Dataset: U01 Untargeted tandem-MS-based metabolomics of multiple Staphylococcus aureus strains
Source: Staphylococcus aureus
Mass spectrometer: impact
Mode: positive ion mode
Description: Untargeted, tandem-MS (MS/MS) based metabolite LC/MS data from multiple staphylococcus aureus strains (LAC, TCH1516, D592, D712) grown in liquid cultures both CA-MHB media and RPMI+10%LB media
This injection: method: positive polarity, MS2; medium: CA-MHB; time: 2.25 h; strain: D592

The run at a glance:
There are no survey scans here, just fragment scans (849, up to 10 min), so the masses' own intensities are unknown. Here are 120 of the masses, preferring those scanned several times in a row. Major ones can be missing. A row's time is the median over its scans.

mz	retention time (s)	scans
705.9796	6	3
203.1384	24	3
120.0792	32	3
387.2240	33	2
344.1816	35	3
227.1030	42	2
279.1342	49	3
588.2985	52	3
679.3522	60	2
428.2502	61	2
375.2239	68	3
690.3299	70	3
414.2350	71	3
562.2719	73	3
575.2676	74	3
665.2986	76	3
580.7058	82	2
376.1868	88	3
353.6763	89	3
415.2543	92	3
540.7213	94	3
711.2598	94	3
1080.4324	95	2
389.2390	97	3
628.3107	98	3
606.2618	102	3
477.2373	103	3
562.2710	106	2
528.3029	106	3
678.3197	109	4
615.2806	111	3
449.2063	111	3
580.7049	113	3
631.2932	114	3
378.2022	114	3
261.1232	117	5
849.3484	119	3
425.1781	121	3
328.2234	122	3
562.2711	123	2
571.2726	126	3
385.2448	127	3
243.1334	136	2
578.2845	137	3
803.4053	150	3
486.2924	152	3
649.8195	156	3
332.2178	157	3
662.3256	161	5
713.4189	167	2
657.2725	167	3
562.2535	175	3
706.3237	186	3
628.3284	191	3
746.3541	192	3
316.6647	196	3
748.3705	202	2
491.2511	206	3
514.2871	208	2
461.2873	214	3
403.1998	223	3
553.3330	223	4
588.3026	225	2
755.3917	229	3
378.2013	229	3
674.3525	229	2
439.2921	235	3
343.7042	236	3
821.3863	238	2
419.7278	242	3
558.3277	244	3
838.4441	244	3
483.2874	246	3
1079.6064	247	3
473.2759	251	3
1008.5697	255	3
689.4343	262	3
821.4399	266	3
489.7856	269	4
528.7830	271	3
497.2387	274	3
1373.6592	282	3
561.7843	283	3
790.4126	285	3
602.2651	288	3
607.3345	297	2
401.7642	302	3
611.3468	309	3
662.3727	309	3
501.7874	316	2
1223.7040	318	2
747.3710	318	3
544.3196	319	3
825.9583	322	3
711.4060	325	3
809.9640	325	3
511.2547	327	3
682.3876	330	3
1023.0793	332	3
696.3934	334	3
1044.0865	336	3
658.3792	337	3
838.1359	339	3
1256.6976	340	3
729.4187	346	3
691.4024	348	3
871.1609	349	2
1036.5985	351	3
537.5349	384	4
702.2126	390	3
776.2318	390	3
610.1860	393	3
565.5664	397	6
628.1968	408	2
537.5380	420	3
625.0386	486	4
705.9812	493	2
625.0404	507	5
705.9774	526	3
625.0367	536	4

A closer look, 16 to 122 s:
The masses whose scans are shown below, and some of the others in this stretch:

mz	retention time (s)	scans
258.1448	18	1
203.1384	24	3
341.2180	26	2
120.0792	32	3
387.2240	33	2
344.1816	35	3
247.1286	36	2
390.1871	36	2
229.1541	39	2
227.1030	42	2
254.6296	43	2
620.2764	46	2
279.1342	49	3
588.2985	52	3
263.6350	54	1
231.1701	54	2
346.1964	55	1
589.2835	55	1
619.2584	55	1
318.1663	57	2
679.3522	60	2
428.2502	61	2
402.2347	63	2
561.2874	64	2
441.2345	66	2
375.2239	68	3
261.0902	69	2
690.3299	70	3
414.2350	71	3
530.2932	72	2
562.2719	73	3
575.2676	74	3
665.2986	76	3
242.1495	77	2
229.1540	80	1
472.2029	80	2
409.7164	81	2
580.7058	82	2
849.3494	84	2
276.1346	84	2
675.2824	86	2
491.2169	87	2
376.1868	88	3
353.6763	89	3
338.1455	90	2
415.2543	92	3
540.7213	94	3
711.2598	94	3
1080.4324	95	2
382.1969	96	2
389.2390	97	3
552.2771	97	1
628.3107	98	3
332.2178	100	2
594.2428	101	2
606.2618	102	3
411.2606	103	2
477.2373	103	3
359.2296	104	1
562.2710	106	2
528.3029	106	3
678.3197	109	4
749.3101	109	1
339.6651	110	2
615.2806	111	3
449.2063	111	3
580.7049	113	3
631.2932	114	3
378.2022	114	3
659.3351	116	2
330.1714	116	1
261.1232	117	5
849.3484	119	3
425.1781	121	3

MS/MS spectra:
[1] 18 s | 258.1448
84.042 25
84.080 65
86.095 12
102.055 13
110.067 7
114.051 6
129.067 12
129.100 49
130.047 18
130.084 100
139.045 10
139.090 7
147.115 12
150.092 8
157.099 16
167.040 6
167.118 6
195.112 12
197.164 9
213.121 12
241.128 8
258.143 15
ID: Ion formula C11H20N3O4+; adduct and structure open. This scan alone may not settle the call.
Structure candidates, most likely first: 0.07 H-Glu-Lys-OH, NCCCCC(NC(=O)C(N)CCC(=O)O)C(=O)O as [M+H-H2O]+ | 0.07 PyroGlu-Lys, NCCCCC(NC(=O)C1CCC(=O)N1)C(=O)O as [M+H]+ | 0.86 none of these
Peak formulas, by exact mass: m/z 258.143 C11H20N3O4+ precursor | m/z 213.121 C10H17N2O3+ | m/z 195.112 C10H15N2O2+ | m/z 167.118 C9H15N2O+ | m/z 150.092 C9H12NO+ | m/z 130.084 C6H12NO2+ | m/z 129.067 C5H9N2O2+ | m/z 102.055 C4H8NO2+ | m/z 86.095 C5H12N+ | m/z 84.080 C5H10N+

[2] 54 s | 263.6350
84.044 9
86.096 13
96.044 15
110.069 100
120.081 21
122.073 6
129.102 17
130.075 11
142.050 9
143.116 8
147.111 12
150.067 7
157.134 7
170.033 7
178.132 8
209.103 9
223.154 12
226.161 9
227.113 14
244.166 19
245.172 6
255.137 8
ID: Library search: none. No confident formula.

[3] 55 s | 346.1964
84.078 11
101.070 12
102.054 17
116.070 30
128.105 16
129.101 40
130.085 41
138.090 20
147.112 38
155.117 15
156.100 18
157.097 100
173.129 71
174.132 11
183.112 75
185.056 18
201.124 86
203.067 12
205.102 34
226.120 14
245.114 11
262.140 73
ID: C15H28N3O6+; most likely C15H27N3O6 as [M+H]+. No structure assigned. This scan alone may not settle the call.
Structure candidates for C15H27N3O6 [M+H]+, most likely first: 0.34 Glu-Val-Val, CC(C)C(NC(=O)C(NC(=O)C(N)CCC(=O)O)C(C)C)C(=O)O | 0.66 none of these
Peak formulas, by exact mass: m/z 245.114 C10H17N2O5+ | m/z 203.067 C7H11N2O5+ | m/z 201.124 C9H17N2O3+ | m/z 185.056 C7H9N2O4+ | m/z 183.112 C9H15N2O2+ | m/z 173.129 C8H17N2O2+ | m/z 157.097 C7H13N2O2+ | m/z 156.100 C8H14NO2+ | m/z 155.117 C8H15N2O+ | m/z 147.112 C6H15N2O2+ | m/z 138.090 C8H12NO+ | m/z 130.085 C6H12NO2+ | m/z 129.101 C6H13N2O+ | m/z 128.105 C7H14NO+ | m/z 116.070 C5H10NO2+ | m/z 102.054 C4H8NO2+ | m/z 101.070 C4H9N2O+

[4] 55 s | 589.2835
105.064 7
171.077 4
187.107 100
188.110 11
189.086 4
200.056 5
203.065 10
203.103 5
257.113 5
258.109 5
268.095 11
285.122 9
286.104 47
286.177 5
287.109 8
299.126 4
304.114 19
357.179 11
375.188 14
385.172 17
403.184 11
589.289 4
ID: Tentative composition C24H41N6O11+.
Peak formulas, by exact mass: m/z 403.184 C21H27N2O6+ | m/z 285.122 C16H17N2O3+ | m/z 268.095 C16H14NO3+ | m/z 200.056 C9H6N5O+ | m/z 187.107 C8H15N2O3+

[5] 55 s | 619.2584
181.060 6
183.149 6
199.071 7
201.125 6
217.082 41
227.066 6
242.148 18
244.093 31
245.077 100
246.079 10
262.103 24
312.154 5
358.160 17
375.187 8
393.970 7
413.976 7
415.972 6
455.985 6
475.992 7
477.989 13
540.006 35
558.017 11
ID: C24H39N6O13+; most likely C24H38N6O13 as [M+H]+. No structure assigned.
Peak formulas, by exact mass: m/z 358.160 C15H24N3O7+ | m/z 312.154 C14H22N3O5+ | m/z 262.103 C9H16N3O6+ | m/z 244.093 C9H14N3O5+ | m/z 242.148 C11H20N3O3+ | m/z 183.149 C10H19N2O+ | m/z 181.060 C8H9N2O3+

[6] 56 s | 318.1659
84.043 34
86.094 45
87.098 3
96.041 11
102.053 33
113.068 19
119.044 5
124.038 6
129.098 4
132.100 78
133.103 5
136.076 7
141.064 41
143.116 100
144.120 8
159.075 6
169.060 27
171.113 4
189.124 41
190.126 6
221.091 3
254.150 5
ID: Ion formula C13H24N3O6+; adduct and structure open. This scan alone may not settle the call.

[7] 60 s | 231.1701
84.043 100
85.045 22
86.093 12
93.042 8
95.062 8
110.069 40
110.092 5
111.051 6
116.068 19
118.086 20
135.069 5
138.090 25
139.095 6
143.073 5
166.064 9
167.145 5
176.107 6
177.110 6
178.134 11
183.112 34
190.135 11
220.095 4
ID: C11H23N2O3+; most likely C11H22N2O3 as [M+H]+. No structure assigned. This scan alone may not settle the call.
Peak formulas, by exact mass: m/z 183.112 C9H15N2O2+ | m/z 138.090 C8H12NO+ | m/z 118.086 C5H12NO2+ | m/z 84.043 C4H6NO+

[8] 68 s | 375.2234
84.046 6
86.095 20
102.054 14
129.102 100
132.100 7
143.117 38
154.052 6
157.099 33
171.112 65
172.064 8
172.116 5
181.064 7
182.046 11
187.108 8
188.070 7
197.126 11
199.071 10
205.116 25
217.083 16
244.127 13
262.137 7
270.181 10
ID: C16H31N4O6+; most likely C16H30N4O6 as [M+H]+. No structure assigned.
Peak formulas, by exact mass: m/z 262.137 C10H20N3O5+ | m/z 244.127 C10H18N3O4+ | m/z 205.116 C8H17N2O4+ | m/z 199.071 C8H11N2O4+ | m/z 188.070 C11H10NO2+ | m/z 187.108 C8H15N2O3+ | m/z 181.064 C13H9O+ | m/z 171.112 C8H15N2O2+ | m/z 143.117 C7H15N2O+ | m/z 132.100 C6H14NO2+ | m/z 129.102 C6H13N2O+ | m/z 102.054 C4H8NO2+ | m/z 86.095 C5H12N+

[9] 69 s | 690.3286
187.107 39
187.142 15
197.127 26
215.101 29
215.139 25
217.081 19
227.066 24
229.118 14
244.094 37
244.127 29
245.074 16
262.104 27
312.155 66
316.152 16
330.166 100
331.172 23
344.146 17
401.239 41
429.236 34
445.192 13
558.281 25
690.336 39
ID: C28H48N7O13+; most likely C28H47N7O13 as [M+H]+. No structure assigned.
Peak formulas, by exact mass: m/z 429.236 C24H33N2O5+ | m/z 244.127 C10H18N3O4+ | m/z 215.139 C10H19N2O3+ | m/z 215.101 C9H15N2O4+ | m/z 197.127 C10H17N2O2+ | m/z 187.142 C9H19N2O2+ | m/z 187.107 C8H15N2O3+

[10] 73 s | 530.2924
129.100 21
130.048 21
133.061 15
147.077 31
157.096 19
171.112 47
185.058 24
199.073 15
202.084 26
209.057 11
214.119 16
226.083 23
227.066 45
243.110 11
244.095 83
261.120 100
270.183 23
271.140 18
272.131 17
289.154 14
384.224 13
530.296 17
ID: [M+H]+ of C22H39N7O8; a weak lead is CCC(C)C(N)C(=O)NCC(=O)NC(C(=O)NC(CC(N)=O)C(=O)NC(CCC(N)=O)C(=O)O)C(C)C or something close to it.
Structure candidates for C22H39N7O8 [M+H]+, most likely first: 0.14 CCC(C)C(N)C(=O)NCC(=O)NC(C(=O)NC(CC(N)=O)C(=O)NC(CCC(N)=O)C(=O)O)C(C)C | 0.03 CC(C)CC(N)C(=O)NCC(=O)NC(C(=O)NC(CC(N)=O)C(=O)NC(CCC(N)=O)C(=O)O)C(C)C (in silico) | 0.83 none of these
Peak formulas, by exact mass: m/z 530.296 C22H40N7O8+ precursor | m/z 384.224 C17H30N5O5+ | m/z 289.154 C16H21N2O3+ | m/z 270.183 C18H24NO+ | m/z 185.058 C12H9O2+ | m/z 171.112 C8H15N2O2+ | m/z 157.096 C7H13N2O2+ | m/z 147.077 C5H11N2O3+ | m/z 133.061 C4H9N2O3+

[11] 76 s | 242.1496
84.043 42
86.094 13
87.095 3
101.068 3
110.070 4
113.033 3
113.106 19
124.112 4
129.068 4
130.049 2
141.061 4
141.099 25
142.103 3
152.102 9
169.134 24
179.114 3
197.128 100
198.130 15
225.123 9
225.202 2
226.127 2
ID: [M+H]+ of C11H19N3O3; a weak lead is CC(C)CC1NC(=O)C(CCC(N)=O)NC1=O or something close to it.
Peak formulas, by exact mass: m/z 225.123 C11H17N2O3+ | m/z 197.128 C10H17N2O2+ | m/z 169.134 C9H17N2O+ | m/z 152.102 C4H14N3O3+ | m/z 124.112 C8H14N+ | m/z 113.106 C6H13N2+ | m/z 84.043 C4H6NO+

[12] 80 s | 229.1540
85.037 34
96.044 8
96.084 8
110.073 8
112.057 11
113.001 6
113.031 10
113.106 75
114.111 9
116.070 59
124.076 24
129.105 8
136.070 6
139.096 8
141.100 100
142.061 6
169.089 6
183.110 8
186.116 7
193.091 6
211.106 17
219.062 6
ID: Ion formula C11H21N2O3+; adduct and structure open. This scan alone may not settle the call. Much of the strong signal is not assigned to this ion.

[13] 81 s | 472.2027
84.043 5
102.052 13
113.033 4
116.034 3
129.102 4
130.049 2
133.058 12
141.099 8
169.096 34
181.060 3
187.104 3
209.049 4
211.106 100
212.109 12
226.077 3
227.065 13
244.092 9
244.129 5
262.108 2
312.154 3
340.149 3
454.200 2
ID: Tentative composition C19H30N5O9+.
Peak formulas, by exact mass: m/z 244.129 C10H18N3O4+ | m/z 244.092 C9H14N3O5+ | m/z 227.065 C9H11N2O5+ | m/z 211.106 C10H15N2O3+ | m/z 169.096 C8H13N2O2+ | m/z 84.043 C4H6NO+

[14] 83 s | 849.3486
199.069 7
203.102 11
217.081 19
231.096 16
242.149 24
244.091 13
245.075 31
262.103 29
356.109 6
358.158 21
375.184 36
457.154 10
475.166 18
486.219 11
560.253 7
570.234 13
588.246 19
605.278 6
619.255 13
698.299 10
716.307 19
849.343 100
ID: Tentative composition C33H53N8O18+.
Peak formulas, by exact mass: m/z 849.343 C33H53N8O18+ precursor | m/z 242.149 C11H20N3O3+

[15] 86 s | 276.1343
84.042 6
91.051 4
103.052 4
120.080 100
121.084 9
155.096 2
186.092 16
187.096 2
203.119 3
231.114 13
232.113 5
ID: [M+H]+ of C14H17N3O3; a weak lead is Cyclo(S-Phe-S-Gln), NC(=O)CCC1NC(=O)C(Cc2ccccc2)NC1=O or something close to it.
Peak formulas, by exact mass: m/z 231.114 C13H15N2O2+ | m/z 186.092 C12H12NO+ | m/z 120.080 C8H10N+

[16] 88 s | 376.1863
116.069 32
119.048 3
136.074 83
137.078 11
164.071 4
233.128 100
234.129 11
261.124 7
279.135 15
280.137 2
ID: [M+H]+ of C19H25N3O5; a weak lead is Pro-Tyr-Pro, O=C(NC(Cc1ccc(O)cc1)C(=O)N1CCCC1C(=O)O)C1CCCN1 or something close to it.
Peak formulas, by exact mass: m/z 233.128 C13H17N2O2+ | m/z 136.074 C8H10NO+ | m/z 116.069 C5H10NO2+

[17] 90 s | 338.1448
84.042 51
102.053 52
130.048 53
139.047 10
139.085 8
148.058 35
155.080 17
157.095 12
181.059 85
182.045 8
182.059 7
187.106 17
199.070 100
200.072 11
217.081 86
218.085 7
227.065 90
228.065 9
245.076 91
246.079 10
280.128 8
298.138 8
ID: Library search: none. No confident formula. Fragments with one fitting formula: 102.053 C4H8NO2+.

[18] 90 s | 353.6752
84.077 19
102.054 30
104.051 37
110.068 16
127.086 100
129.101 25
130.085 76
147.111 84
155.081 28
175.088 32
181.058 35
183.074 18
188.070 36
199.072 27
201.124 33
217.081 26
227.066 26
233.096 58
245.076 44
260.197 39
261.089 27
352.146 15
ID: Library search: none. No confident formula. Fragments with one fitting formula: 147.111 C6H15N2O2+, 102.054 C4H8NO2+.

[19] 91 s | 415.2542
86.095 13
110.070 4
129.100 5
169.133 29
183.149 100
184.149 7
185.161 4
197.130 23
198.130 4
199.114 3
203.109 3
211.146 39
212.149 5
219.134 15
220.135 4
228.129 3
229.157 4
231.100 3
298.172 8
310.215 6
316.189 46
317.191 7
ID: C19H35N4O6+; most likely C19H34N4O6 as [M+H]+. No structure assigned. Class: Polypeptides.
Peak formulas, by exact mass: m/z 298.172 C14H24N3O4+ | m/z 219.134 C9H19N2O4+ | m/z 211.146 C16H19+ | m/z 183.149 C10H19N2O+ | m/z 169.133 C9H17N2O+ | m/z 86.095 C5H12N+

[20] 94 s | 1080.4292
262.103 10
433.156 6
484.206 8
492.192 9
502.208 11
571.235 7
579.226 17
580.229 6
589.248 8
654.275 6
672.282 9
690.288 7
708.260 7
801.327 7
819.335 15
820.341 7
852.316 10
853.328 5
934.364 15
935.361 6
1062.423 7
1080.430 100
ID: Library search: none. No confident formula. Mass differences fit C6H10O4 to 934.364.

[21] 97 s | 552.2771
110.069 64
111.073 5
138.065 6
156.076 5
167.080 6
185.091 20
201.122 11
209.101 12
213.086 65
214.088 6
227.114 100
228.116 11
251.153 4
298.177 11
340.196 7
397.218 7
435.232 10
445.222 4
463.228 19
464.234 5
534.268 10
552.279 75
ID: C24H38N7O8+; most likely C24H37N7O8 as [M+H]+. No structure assigned.
Peak formulas, by exact mass: m/z 552.279 C24H38N7O8+ precursor | m/z 534.268 C24H36N7O7+ | m/z 463.228 C21H31N6O6+ | m/z 435.232 C20H31N6O5+ | m/z 227.114 C9H15N4O3+ | m/z 201.122 C9H17N2O3+ | m/z 185.091 C8H13N2O3+ | m/z 167.080 C8H11N2O2+ | m/z 156.076 C6H10N3O2+ | m/z 138.065 C6H8N3O+

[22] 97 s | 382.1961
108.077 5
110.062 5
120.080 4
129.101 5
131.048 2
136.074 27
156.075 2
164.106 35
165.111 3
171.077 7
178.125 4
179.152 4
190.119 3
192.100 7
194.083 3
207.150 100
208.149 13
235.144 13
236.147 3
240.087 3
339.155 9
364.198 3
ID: Tentative composition C18H28N3O6+.

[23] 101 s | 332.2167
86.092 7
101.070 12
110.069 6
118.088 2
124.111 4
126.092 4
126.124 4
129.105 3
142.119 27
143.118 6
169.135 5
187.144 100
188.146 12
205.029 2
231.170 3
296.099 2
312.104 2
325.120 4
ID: Tentative composition C15H30N3O5+. This scan alone may not settle the call.
Peak formulas, by exact mass: m/z 187.144 C9H19N2O2+ | m/z 143.118 C7H15N2O+ | m/z 126.092 C7H12NO+ | m/z 124.111 C8H14N+ | m/z 101.070 C4H9N2O+

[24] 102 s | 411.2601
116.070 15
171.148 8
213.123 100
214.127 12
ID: Likely CC(C)C(N)C(=O)NC(C(=O)N1CCCC1C(=O)N1CCCC1C(=O)O)C(C)C or a close isomer (C20H34N4O5, [M+H]+).
Peak formulas, by exact mass: m/z 213.123 C10H17N2O3+ | m/z 171.148 C9H19N2O+ | m/z 116.070 C5H10NO2+

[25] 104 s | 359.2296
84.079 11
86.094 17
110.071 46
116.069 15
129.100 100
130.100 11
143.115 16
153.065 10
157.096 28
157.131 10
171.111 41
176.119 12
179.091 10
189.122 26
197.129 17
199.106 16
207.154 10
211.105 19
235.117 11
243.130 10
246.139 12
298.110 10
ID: Tentative composition C16H31N4O5+. This scan alone may not settle the call.
Peak formulas, by exact mass: m/z 211.105 C10H15N2O3+ | m/z 199.106 C9H15N2O3+ | m/z 197.129 C10H17N2O2+ | m/z 189.122 C8H17N2O3+ | m/z 171.111 C8H15N2O2+ | m/z 157.096 C7H13N2O2+ | m/z 153.065 C7H9N2O2+ | m/z 116.069 C5H10NO2+ | m/z 110.071 C5H8N3+

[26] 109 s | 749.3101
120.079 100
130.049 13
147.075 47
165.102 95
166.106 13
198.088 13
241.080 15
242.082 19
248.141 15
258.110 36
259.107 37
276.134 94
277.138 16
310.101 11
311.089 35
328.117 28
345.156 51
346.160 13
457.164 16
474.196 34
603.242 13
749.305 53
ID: Tentative composition C32H45N8O13+.
Structure candidates for C32H44N8O13 [M+H]+, most likely first: 0.12 C=C(NC(=O)C(CCC(N)=O)NC(=O)C(N)Cc1ccccc1)C(=O)NC(CCC(=O)O)C(=O)NC(CCC(=O)O)C(=O)NC(CCC(N)=O)C(=O)O (in silico) | 0.88 none of these
Peak formulas, by exact mass: m/z 749.305 C32H45N8O13+ precursor | m/z 276.134 C14H18N3O3+ | m/z 259.107 C14H15N2O3+ | m/z 248.141 C18H18N+ | m/z 165.102 C9H13N2O+ | m/z 147.075 C5H11N2O3+ | m/z 130.049 C5H8NO3+ | m/z 120.079 C8H10N+

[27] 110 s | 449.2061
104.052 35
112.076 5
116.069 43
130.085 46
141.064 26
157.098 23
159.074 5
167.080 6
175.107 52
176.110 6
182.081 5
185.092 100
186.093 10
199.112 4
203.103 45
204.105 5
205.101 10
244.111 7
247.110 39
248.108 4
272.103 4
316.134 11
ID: [M+H]+ of C18H32N4O7S; a weak lead is CSCCC(NC(=O)C(NC(=O)C(N)C(C)O)C(C)O)C(=O)N1CCCC1C(=O)O or something close to it.
Peak formulas, by exact mass: m/z 247.110 C10H19N2O3S+ | m/z 205.101 C16H13+ | m/z 203.103 C8H15N2O4+ | m/z 199.112 C14H15O+ | m/z 185.092 C8H13N2O3+ | m/z 182.081 C9H12NO3+ | m/z 175.107 C7H15N2O3+ | m/z 167.080 C8H11N2O2+ | m/z 141.064 C6H9N2O2+ | m/z 130.085 C6H12NO2+ | m/z 116.069 C5H10NO2+ | m/z 112.076 C6H10NO+ | m/z 104.052 C4H10NS+

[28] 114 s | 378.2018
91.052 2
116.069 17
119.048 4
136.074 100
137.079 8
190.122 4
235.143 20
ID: Likely Tyr-Val-Pro, CC(C)C(NC(=O)C(N)Cc1ccc(O)cc1)C(=O)N1CCCC1C(=O)O or a close isomer (C19H27N3O5, [M+H]+).
Peak formulas, by exact mass: m/z 235.143 C13H19N2O2+ | m/z 136.074 C8H10NO+ | m/z 116.069 C5H10NO2+

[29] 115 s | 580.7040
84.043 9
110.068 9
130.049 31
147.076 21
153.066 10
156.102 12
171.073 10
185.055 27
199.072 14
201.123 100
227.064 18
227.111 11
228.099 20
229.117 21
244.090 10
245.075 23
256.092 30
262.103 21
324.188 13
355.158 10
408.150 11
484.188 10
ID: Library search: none. No confident formula. Fragments with one fitting formula: 156.102 C8H14NO2+.

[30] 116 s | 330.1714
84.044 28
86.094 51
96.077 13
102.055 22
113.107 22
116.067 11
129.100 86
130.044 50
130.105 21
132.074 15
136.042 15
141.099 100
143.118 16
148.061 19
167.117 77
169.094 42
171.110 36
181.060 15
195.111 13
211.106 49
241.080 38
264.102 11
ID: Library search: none. No confident formula. Fragments with one fitting formula: 113.107 C6H13N2+, 102.055 C4H8NO2+, 84.044 C4H6NO+.

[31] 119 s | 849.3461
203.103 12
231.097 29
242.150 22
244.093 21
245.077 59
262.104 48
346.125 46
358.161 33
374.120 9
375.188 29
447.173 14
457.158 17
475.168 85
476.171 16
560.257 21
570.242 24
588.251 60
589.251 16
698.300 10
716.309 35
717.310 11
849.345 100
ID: Tentative composition C33H53N8O18+.

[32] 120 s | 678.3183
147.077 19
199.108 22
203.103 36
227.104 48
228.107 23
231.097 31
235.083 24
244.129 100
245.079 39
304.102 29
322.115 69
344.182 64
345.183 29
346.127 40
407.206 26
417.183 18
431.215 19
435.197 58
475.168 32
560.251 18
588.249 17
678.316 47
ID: Tentative composition C29H44N9O10+. This scan alone may not settle the call.
Peak formulas, by exact mass: m/z 678.316 C29H44N9O10+ precursor | m/z 588.249 C25H34N9O8+ | m/z 199.108 C9H15N2O3+ | m/z 147.077 C5H11N2O3+

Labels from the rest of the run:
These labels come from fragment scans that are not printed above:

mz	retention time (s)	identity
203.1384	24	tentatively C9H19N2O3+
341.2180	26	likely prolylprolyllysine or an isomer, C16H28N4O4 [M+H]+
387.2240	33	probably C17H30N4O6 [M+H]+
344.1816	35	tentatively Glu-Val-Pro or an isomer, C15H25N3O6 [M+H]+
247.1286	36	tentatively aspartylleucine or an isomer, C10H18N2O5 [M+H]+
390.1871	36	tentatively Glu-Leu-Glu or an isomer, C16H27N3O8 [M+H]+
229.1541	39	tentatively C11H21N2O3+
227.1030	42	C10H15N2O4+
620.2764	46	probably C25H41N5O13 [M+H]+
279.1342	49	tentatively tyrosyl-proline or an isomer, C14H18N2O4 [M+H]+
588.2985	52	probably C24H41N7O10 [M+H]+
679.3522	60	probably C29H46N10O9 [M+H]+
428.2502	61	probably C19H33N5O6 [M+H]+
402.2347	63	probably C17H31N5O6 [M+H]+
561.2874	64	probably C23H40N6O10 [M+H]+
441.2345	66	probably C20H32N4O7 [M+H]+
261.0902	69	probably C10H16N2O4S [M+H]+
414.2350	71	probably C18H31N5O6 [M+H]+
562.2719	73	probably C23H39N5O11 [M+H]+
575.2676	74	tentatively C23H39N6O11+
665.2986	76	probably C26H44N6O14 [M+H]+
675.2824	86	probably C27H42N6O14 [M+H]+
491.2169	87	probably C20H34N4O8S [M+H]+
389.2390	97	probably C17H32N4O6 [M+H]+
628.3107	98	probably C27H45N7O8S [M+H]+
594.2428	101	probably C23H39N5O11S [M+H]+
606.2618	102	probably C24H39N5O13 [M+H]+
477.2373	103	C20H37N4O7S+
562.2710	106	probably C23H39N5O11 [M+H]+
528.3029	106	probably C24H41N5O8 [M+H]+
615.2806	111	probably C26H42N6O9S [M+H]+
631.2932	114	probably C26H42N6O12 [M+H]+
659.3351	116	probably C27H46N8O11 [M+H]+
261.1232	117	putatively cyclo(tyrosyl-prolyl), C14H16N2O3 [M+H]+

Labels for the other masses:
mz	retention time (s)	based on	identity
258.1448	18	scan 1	probably C11H20N3O4+
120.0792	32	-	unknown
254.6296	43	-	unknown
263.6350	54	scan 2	unknown
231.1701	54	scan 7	probably C11H22N2O3 [M+H]+
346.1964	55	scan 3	probably C15H27N3O6 [M+H]+
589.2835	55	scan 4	tentatively C24H41N6O11+
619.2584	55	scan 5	probably C24H38N6O13 [M+H]+
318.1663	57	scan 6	probably C13H24N3O6+
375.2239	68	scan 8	probably C16H30N4O6 [M+H]+
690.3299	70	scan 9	probably C28H47N7O13 [M+H]+
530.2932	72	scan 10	tentatively CCC(C)C(N)C(=O)NCC(=O)NC(C(=O)NC(CC(N)=O)C(=O)NC(CCC(N)=O)C(=O)O)C(C)C or an isomer, C22H39N7O8 [M+H]+
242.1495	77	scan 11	tentatively CC(C)CC1NC(=O)C(CCC(N)=O)NC1=O or an isomer, C11H19N3O3 [M+H]+
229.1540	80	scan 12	probably C11H21N2O3+ (the spectrum may be mixed)
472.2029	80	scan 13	tentatively C19H30N5O9+
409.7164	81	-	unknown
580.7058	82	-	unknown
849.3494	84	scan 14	tentatively C33H53N8O18+
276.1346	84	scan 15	tentatively Cyclo(S-Phe-S-Gln) or an isomer, C14H17N3O3 [M+H]+
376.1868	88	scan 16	tentatively Pro-Tyr-Pro or an isomer, C19H25N3O5 [M+H]+
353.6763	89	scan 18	unknown
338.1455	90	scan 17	unknown
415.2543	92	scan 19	probably C19H34N4O6 [M+H]+
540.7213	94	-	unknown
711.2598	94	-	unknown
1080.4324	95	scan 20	unknown
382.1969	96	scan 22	tentatively C18H28N3O6+
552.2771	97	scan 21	probably C24H37N7O8 [M+H]+
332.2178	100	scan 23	tentatively C15H30N3O5+
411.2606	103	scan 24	likely CC(C)C(N)C(=O)NC(C(=O)N1CCCC1C(=O)N1CCCC1C(=O)O)C(C)C or an isomer, C20H34N4O5 [M+H]+
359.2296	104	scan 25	tentatively C16H31N4O5+
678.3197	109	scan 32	tentatively C29H44N9O10+
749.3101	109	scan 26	tentatively C32H45N8O13+
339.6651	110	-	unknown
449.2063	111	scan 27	tentatively CSCCC(NC(=O)C(NC(=O)C(N)C(C)O)C(C)O)C(=O)N1CCCC1C(=O)O or an isomer, C18H32N4O7S [M+H]+
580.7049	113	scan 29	unknown
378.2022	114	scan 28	likely Tyr-Val-Pro or an isomer, C19H27N3O5 [M+H]+
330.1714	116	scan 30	unknown
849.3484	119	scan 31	tentatively C33H53N8O18+
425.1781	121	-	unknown